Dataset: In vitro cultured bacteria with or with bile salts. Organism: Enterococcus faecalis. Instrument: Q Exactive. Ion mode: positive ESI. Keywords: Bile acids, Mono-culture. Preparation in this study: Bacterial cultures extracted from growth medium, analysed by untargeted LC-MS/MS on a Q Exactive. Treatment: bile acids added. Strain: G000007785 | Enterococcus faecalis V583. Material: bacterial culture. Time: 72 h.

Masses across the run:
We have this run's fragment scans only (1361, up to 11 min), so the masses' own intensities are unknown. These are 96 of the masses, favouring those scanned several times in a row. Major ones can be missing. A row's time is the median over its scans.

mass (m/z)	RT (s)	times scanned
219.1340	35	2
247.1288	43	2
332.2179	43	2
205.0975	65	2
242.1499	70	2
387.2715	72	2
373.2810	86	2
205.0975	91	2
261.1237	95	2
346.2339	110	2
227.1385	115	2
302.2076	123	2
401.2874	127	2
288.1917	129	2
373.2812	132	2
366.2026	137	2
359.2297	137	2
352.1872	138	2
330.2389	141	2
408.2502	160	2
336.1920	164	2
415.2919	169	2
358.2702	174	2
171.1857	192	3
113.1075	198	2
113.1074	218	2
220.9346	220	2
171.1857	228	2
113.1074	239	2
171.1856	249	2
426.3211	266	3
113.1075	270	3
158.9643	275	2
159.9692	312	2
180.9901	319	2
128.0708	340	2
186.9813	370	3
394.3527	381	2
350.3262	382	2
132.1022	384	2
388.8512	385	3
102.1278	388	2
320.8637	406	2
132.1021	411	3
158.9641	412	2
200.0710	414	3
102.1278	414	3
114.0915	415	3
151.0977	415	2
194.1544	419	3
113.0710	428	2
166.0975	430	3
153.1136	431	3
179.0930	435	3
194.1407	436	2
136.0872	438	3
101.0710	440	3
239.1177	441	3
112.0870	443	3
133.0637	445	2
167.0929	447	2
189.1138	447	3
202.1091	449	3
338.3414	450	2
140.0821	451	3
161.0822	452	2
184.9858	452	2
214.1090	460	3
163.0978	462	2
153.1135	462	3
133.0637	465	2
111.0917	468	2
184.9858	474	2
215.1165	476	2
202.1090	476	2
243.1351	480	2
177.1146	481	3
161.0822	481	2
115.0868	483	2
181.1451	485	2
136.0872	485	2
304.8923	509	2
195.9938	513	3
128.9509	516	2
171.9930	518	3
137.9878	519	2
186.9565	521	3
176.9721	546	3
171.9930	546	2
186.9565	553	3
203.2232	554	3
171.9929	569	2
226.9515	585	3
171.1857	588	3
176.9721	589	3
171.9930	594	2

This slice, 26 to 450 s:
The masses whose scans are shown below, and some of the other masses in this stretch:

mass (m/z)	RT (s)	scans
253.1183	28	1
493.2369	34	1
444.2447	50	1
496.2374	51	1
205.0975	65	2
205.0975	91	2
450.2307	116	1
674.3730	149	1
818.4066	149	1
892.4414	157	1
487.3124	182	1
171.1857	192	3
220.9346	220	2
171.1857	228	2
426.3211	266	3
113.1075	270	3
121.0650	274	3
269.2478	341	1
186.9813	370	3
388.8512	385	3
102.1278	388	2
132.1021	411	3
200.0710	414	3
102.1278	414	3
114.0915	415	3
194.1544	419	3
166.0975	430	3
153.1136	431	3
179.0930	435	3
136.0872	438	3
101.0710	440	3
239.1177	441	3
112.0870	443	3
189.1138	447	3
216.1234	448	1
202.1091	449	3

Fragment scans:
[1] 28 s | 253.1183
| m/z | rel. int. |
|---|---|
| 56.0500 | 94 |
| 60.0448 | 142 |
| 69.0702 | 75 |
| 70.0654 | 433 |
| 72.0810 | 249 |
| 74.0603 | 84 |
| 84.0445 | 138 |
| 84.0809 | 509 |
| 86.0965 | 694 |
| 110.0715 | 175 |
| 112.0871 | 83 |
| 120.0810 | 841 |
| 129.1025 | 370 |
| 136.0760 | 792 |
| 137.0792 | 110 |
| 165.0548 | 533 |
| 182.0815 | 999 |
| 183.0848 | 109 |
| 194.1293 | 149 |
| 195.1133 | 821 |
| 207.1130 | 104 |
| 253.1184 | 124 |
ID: Tentatively H-Phe-Ser-OH, NC(Cc1ccccc1)C(=O)NC(CO)C(=O)O or a related isomer (C12H16N2O4, [M+H]+). Estimated probability 0.52. Likely class: Carboxylic acids and derivatives.
Assigned peaks:
- 56.0500 = C3H6N+ loss of C9H11NO4
- 60.0448 = C2H6NO+ loss of C10H11NO3
- 69.0702 = C5H9+ loss of C7H8N2O4
- 70.0654 = C4H8N+ loss of C8H9NO4
- 72.0810 = C4H10N+ loss of C8H7NO4
- 74.0603 = C3H8NO+ loss of C9H9NO3
- 84.0445 = C4H6NO+ loss of C8H11NO3
- 84.0809 = C5H10N+ loss of C7H7NO4
- 86.0965 = C5H12N+ loss of C7H5NO4
- 120.0810 = C8H10N+ loss of C4H7NO4
- 129.1025 = C6H13N2O+ loss of C6H4O3
- 136.0760 = C8H10NO+ loss of C4H7NO3
- 165.0548 = C9H9O3+ loss of C3H8N2O
- 182.0815 = C9H12NO3+ loss of C3H5NO
- 195.1133 = C10H15N2O2+ loss of C2H2O2
- 207.1130 = C11H15N2O2+ loss of CH2O2
- 253.1184 = C12H17N2O4+ precursor
Possible structures for C12H16N2O4 [M+H]+ (probability):
- 40% H-Phe-Ser-OH, NC(Cc1ccccc1)C(=O)NC(CO)C(=O)O
- 7% CC(N)C(=O)NC(Cc1ccc(O)cc1)C(=O)O
- 53% not listed

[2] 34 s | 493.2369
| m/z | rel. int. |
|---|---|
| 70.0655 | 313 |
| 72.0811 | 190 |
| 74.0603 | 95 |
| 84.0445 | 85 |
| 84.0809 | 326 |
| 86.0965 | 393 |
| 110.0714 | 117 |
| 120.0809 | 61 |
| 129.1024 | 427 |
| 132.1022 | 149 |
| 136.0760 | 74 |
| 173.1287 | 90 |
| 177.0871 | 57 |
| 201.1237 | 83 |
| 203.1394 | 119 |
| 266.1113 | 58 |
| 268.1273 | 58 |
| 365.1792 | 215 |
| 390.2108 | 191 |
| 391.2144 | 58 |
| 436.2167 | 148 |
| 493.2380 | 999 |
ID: C20H34N6NaO7+; most likely C20H34N6O7 as [M+Na]+. No structure assigned. This ion alone may not settle the call. Estimated probability 0.77.
Assigned peaks:
- 70.0655 = C4H8N+
- 72.0811 = C4H10N+
- 74.0603 = C3H8NO+
- 84.0445 = C4H6NO+
- 84.0809 = C5H10N+
- 86.0965 = C5H12N+
- 110.0714 = C5H8N3+
- 120.0809 = C8H10N+
- 129.1024 = C6H13N2O+
- 132.1022 = C6H14NO2+
- 136.0760 = C8H10NO+
- 173.1287 = C8H17N2O2+
- 201.1237 = C9H17N2O3+
- 203.1394 = C9H19N2O3+
- 266.1113 = C10H17N3NaO4+
- 268.1273 = C10H19N3NaO4+
- 390.2108 = C17H29N5NaO4+ loss of C3H5NO3
- 436.2167 = C18H31N5NaO6+ loss of C2H3NO
- 493.2380 = C20H34N6NaO7+ precursor

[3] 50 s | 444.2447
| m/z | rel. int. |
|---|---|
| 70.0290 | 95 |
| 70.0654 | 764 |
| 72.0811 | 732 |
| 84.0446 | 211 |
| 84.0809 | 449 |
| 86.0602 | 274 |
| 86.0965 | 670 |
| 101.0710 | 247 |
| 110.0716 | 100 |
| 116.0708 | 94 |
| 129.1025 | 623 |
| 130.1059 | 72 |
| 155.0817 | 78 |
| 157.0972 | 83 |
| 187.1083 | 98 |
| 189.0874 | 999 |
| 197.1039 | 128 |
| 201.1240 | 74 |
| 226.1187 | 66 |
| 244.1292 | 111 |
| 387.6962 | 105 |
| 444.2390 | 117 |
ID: C19H34N5O7+; most likely C19H33N5O7 as [M+H]+. No structure assigned. Estimated probability 0.73.
Assigned peaks:
- 70.0290 = C3H4NO+
- 70.0654 = C4H8N+
- 72.0811 = C4H10N+
- 84.0446 = C4H6NO+
- 84.0809 = C5H10N+
- 86.0602 = C4H8NO+
- 86.0965 = C5H12N+
- 101.0710 = C4H9N2O+
- 110.0716 = C5H8N3+
- 116.0708 = C5H10NO2+
- 129.1025 = C6H13N2O+
- 155.0817 = C7H11N2O2+
- 157.0972 = C7H13N2O2+
- 187.1083 = C8H15N2O3+
- 189.0874 = C7H13N2O4+
- 197.1039 = C8H13N4O2+
- 201.1240 = C9H17N2O3+
- 226.1187 = C10H16N3O3+
- 244.1292 = C10H18N3O4+

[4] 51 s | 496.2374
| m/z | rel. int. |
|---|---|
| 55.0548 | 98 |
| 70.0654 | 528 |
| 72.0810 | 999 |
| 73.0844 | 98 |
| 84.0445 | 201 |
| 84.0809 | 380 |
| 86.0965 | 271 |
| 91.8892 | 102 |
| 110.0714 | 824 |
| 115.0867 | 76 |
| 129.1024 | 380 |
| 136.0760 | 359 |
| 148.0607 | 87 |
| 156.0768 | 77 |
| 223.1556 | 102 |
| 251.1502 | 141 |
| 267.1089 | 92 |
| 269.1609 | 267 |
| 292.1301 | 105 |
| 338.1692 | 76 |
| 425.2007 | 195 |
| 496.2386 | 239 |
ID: By mass alone: 156.0768 C6H10N3O2+, 148.0607 C5H10NO4+, 136.0760 C8H10NO+, 129.1024 C6H13N2O+, 115.0867 C5H11N2O+, 110.0714 C5H8N3+, 86.0965 C5H12N+, 84.0809 C5H10N+, 84.0445 C4H6NO+, 72.0810 C4H10N+, 70.0654 C4H8N+, 55.0548 C4H7+. No formula scored well. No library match.

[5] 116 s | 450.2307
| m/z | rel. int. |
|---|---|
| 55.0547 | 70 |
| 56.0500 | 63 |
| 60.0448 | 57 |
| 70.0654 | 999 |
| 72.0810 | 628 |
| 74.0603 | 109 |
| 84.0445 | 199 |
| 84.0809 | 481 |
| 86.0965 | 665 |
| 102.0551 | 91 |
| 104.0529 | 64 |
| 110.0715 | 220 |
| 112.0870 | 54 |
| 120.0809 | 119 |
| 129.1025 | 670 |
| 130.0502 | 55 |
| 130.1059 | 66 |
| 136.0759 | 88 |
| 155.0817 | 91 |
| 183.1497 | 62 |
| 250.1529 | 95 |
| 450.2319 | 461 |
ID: By mass alone: 155.0817 C7H11N2O2+, 136.0759 C8H10NO+, 130.0502 C5H8NO3+, 129.1025 C6H13N2O+, 120.0809 C8H10N+, 112.0870 C5H10N3+, 110.0715 C5H8N3+, 102.0551 C4H8NO2+, 86.0965 C5H12N+, 84.0809 C5H10N+, 84.0445 C4H6NO+, 74.0603 C3H8NO+, 72.0810 C4H10N+, 70.0654 C4H8N+, 60.0448 C2H6NO+, 56.0500 C3H6N+, 55.0547 C4H7+. Candidate ion formulas, none certain: C16H32N7O8+ 0.10. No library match.

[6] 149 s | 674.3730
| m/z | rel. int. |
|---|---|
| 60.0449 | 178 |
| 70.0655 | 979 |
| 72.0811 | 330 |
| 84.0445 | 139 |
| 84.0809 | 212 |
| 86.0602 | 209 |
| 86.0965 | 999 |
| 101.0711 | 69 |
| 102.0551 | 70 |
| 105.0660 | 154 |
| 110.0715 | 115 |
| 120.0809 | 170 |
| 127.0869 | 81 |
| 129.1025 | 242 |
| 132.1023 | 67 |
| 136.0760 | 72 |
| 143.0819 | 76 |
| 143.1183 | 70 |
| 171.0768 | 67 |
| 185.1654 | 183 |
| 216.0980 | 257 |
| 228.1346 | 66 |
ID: By mass alone: 171.0768 C7H11N2O3+, 143.1183 C7H15N2O+, 143.0819 C6H11N2O2+, 136.0760 C8H10NO+, 132.1023 C6H14NO2+, 129.1025 C6H13N2O+, 127.0869 C6H11N2O+, 120.0809 C8H10N+, 110.0715 C5H8N3+, 105.0660 C3H9N2O2+, 102.0551 C4H8NO2+, 101.0711 C4H9N2O+, 86.0965 C5H12N+, 86.0602 C4H8NO+, 84.0809 C5H10N+, 84.0445 C4H6NO+, 72.0811 C4H10N+, 70.0655 C4H8N+, 60.0449 C2H6NO+. No formula scored well. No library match.

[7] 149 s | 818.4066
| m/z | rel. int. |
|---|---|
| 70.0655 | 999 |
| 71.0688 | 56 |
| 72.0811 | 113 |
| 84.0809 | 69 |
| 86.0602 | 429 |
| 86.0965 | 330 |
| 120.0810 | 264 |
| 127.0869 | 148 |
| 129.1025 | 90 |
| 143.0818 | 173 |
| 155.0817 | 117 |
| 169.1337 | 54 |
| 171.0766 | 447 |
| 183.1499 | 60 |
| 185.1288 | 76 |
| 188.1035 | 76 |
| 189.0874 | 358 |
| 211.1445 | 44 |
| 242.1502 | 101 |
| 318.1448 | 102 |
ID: By mass alone: 171.0766 C7H11N2O3+, 169.1337 C9H17N2O+, 155.0817 C7H11N2O2+, 143.0818 C6H11N2O2+, 129.1025 C6H13N2O+, 127.0869 C6H11N2O+, 120.0810 C8H10N+, 86.0965 C5H12N+, 86.0602 C4H8NO+, 84.0809 C5H10N+, 72.0811 C4H10N+, 70.0655 C4H8N+. No formula scored well. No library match.

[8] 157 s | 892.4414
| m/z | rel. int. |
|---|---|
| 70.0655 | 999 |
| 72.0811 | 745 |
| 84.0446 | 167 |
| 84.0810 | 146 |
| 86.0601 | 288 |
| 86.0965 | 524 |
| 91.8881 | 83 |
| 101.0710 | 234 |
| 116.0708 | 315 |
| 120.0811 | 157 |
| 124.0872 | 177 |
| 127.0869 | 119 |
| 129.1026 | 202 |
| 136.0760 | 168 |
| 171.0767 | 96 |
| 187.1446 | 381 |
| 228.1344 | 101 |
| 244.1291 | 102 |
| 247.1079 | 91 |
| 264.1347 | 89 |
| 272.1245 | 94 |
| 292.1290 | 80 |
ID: By mass alone: 171.0767 C7H11N2O3+, 136.0760 C8H10NO+, 129.1026 C6H13N2O+, 127.0869 C6H11N2O+, 124.0872 C6H10N3+, 120.0811 C8H10N+, 116.0708 C5H10NO2+, 101.0710 C4H9N2O+, 86.0965 C5H12N+, 86.0601 C4H8NO+, 84.0810 C5H10N+, 84.0446 C4H6NO+, 72.0811 C4H10N+, 70.0655 C4H8N+. No formula scored well. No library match.

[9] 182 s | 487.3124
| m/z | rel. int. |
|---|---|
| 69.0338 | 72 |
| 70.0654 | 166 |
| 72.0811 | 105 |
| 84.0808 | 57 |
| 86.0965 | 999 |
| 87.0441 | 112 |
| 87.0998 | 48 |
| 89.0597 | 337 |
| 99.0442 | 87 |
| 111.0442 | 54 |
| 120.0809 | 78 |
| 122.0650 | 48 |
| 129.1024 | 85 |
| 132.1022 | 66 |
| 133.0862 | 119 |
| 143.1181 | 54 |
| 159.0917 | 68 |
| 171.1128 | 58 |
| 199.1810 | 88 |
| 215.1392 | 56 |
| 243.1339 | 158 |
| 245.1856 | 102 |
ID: C23H43N4O7+; most likely C23H42N4O7 as [M+H]+. No structure assigned. Estimated probability 0.71.
Assigned peaks:
- 69.0338 = C4H5O+
- 70.0654 = C4H8N+
- 72.0811 = C4H10N+
- 84.0808 = C5H10N+
- 86.0965 = C5H12N+
- 87.0441 = C4H7O2+
- 89.0597 = C4H9O2+
- 99.0442 = C5H7O2+
- 111.0442 = C6H7O2+
- 120.0809 = C8H10N+
- 129.1024 = C6H13N2O+
- 132.1022 = C6H14NO2+
- 133.0862 = C6H13O3+
- 143.1181 = C7H15N2O+
- 159.0917 = C10H11N2+
- 171.1128 = C8H15N2O2+
- 199.1810 = C11H23N2O+
- 215.1392 = C10H19N2O3+
- 243.1339 = C11H19N2O4+
- 245.1856 = C12H25N2O3+

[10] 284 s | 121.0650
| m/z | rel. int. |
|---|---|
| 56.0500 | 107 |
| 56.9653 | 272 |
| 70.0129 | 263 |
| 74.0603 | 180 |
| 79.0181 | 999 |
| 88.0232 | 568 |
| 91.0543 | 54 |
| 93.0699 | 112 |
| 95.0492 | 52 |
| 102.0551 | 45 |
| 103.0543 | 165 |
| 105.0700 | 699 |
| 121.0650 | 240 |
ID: The ion is C8H9O+.

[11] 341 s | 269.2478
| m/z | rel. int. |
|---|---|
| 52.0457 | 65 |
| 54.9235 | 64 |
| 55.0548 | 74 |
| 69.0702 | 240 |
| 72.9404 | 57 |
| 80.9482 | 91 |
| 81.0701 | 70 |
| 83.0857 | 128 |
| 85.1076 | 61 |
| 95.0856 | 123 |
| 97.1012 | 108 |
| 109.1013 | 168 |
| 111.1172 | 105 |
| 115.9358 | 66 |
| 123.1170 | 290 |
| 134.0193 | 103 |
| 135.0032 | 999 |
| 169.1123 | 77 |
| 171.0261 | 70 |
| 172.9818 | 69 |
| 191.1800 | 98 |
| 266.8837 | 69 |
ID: Tentative composition C17H33O2+. Estimated probability 0.64.
Assigned peaks:
- 55.0548 = C4H7+
- 69.0702 = C5H9+
- 81.0701 = C6H9+ loss of C11H24O2
- 83.0857 = C6H11+ loss of C11H22O2
- 95.0856 = C7H11+ loss of C10H22O2
- 97.1012 = C7H13+ loss of C10H20O2
- 109.1013 = C8H13+ loss of C9H20O2
- 111.1172 = C8H15+ loss of C9H18O2
- 123.1170 = C9H15+ loss of C8H18O2
- 191.1800 = C14H23+

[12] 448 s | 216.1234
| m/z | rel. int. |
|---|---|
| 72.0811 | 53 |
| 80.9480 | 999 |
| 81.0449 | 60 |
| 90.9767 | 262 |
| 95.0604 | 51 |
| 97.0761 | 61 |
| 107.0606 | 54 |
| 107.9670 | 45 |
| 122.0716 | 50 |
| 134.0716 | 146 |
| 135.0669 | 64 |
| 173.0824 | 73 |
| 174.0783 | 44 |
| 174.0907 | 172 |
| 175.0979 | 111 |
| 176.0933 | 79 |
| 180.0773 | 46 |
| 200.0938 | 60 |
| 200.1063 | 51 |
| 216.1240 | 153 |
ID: By mass alone: 173.0824 C9H9N4+, 135.0669 C6H7N4+, 134.0716 C7H8N3+, 107.0606 C6H7N2+, 97.0761 C5H9N2+, 95.0604 C5H7N2+, 81.0449 C4H5N2+, 72.0811 C4H10N+. No formula scored well. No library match.

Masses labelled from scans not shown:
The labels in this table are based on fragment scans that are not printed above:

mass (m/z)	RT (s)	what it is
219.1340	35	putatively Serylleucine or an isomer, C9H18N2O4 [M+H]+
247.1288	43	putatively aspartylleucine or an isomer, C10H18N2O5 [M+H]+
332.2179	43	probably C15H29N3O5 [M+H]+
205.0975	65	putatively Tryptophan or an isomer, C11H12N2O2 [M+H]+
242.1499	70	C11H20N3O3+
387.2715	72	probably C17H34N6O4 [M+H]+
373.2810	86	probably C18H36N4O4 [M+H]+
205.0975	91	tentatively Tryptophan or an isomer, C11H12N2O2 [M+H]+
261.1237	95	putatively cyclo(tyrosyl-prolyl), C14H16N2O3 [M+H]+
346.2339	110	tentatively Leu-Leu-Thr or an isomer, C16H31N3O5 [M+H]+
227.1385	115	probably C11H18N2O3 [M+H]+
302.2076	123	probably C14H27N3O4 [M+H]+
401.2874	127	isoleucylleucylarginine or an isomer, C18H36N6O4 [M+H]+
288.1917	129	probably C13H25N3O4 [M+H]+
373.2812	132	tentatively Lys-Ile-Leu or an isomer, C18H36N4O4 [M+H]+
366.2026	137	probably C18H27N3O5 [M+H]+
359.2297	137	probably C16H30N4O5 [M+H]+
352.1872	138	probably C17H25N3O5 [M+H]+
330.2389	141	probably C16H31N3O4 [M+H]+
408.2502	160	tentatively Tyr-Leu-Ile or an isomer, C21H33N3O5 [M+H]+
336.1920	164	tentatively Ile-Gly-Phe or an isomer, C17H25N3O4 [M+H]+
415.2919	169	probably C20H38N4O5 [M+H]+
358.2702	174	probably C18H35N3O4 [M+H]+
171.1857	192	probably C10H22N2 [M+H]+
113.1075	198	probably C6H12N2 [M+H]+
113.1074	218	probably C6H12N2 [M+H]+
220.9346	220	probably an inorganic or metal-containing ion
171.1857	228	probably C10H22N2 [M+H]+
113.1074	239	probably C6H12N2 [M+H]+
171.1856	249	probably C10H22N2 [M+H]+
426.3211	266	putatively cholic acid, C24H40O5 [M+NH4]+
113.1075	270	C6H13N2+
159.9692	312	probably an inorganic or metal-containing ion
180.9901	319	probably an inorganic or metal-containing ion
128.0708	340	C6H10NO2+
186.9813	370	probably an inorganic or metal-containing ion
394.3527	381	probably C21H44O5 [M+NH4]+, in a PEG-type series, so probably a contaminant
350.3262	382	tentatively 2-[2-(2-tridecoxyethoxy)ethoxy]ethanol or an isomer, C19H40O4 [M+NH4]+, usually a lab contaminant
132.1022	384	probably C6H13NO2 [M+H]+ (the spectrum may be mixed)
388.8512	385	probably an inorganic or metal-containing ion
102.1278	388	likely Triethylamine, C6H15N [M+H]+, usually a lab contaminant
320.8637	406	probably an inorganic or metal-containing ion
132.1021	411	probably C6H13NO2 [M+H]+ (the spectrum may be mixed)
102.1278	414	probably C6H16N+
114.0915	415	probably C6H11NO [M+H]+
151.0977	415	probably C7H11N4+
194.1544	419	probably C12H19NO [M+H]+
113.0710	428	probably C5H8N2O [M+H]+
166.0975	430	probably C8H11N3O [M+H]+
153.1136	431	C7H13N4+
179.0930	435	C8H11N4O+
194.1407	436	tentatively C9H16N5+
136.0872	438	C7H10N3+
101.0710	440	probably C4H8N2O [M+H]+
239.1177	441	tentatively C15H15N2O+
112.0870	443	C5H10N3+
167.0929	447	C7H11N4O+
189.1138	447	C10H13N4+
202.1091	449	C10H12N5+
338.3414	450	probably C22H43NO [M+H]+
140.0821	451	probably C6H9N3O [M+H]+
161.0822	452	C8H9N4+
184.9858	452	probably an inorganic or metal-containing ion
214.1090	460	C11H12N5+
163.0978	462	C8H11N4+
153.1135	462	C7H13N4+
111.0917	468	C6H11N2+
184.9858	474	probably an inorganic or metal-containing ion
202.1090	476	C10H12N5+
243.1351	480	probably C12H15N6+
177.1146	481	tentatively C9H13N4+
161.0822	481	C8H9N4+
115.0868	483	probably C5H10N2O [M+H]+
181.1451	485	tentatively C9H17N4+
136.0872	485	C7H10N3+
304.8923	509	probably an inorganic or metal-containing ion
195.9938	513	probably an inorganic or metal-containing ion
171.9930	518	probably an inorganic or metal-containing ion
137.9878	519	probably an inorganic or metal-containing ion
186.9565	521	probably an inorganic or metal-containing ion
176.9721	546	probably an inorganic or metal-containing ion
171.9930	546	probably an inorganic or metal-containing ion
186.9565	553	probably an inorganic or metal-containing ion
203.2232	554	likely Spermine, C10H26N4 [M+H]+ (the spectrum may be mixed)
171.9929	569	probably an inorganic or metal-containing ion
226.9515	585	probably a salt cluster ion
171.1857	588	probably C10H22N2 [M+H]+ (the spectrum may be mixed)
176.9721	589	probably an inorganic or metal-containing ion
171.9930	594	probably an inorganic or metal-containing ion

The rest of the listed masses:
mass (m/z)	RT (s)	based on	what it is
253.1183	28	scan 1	tentatively H-Phe-Ser-OH or an isomer, C12H16N2O4 [M+H]+
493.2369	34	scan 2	probably C20H34N6O7 [M+Na]+
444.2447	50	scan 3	probably C19H33N5O7 [M+H]+
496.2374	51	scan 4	unknown
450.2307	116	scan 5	unknown
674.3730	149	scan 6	unknown
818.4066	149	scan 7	unknown
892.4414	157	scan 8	unknown
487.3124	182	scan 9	probably C23H42N4O7 [M+H]+
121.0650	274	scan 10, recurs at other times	probably C8H9O+ (perhaps background, or a peak's tail)
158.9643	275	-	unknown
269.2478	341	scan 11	tentatively C17H33O2+
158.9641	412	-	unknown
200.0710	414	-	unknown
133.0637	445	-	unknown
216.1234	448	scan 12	unknown
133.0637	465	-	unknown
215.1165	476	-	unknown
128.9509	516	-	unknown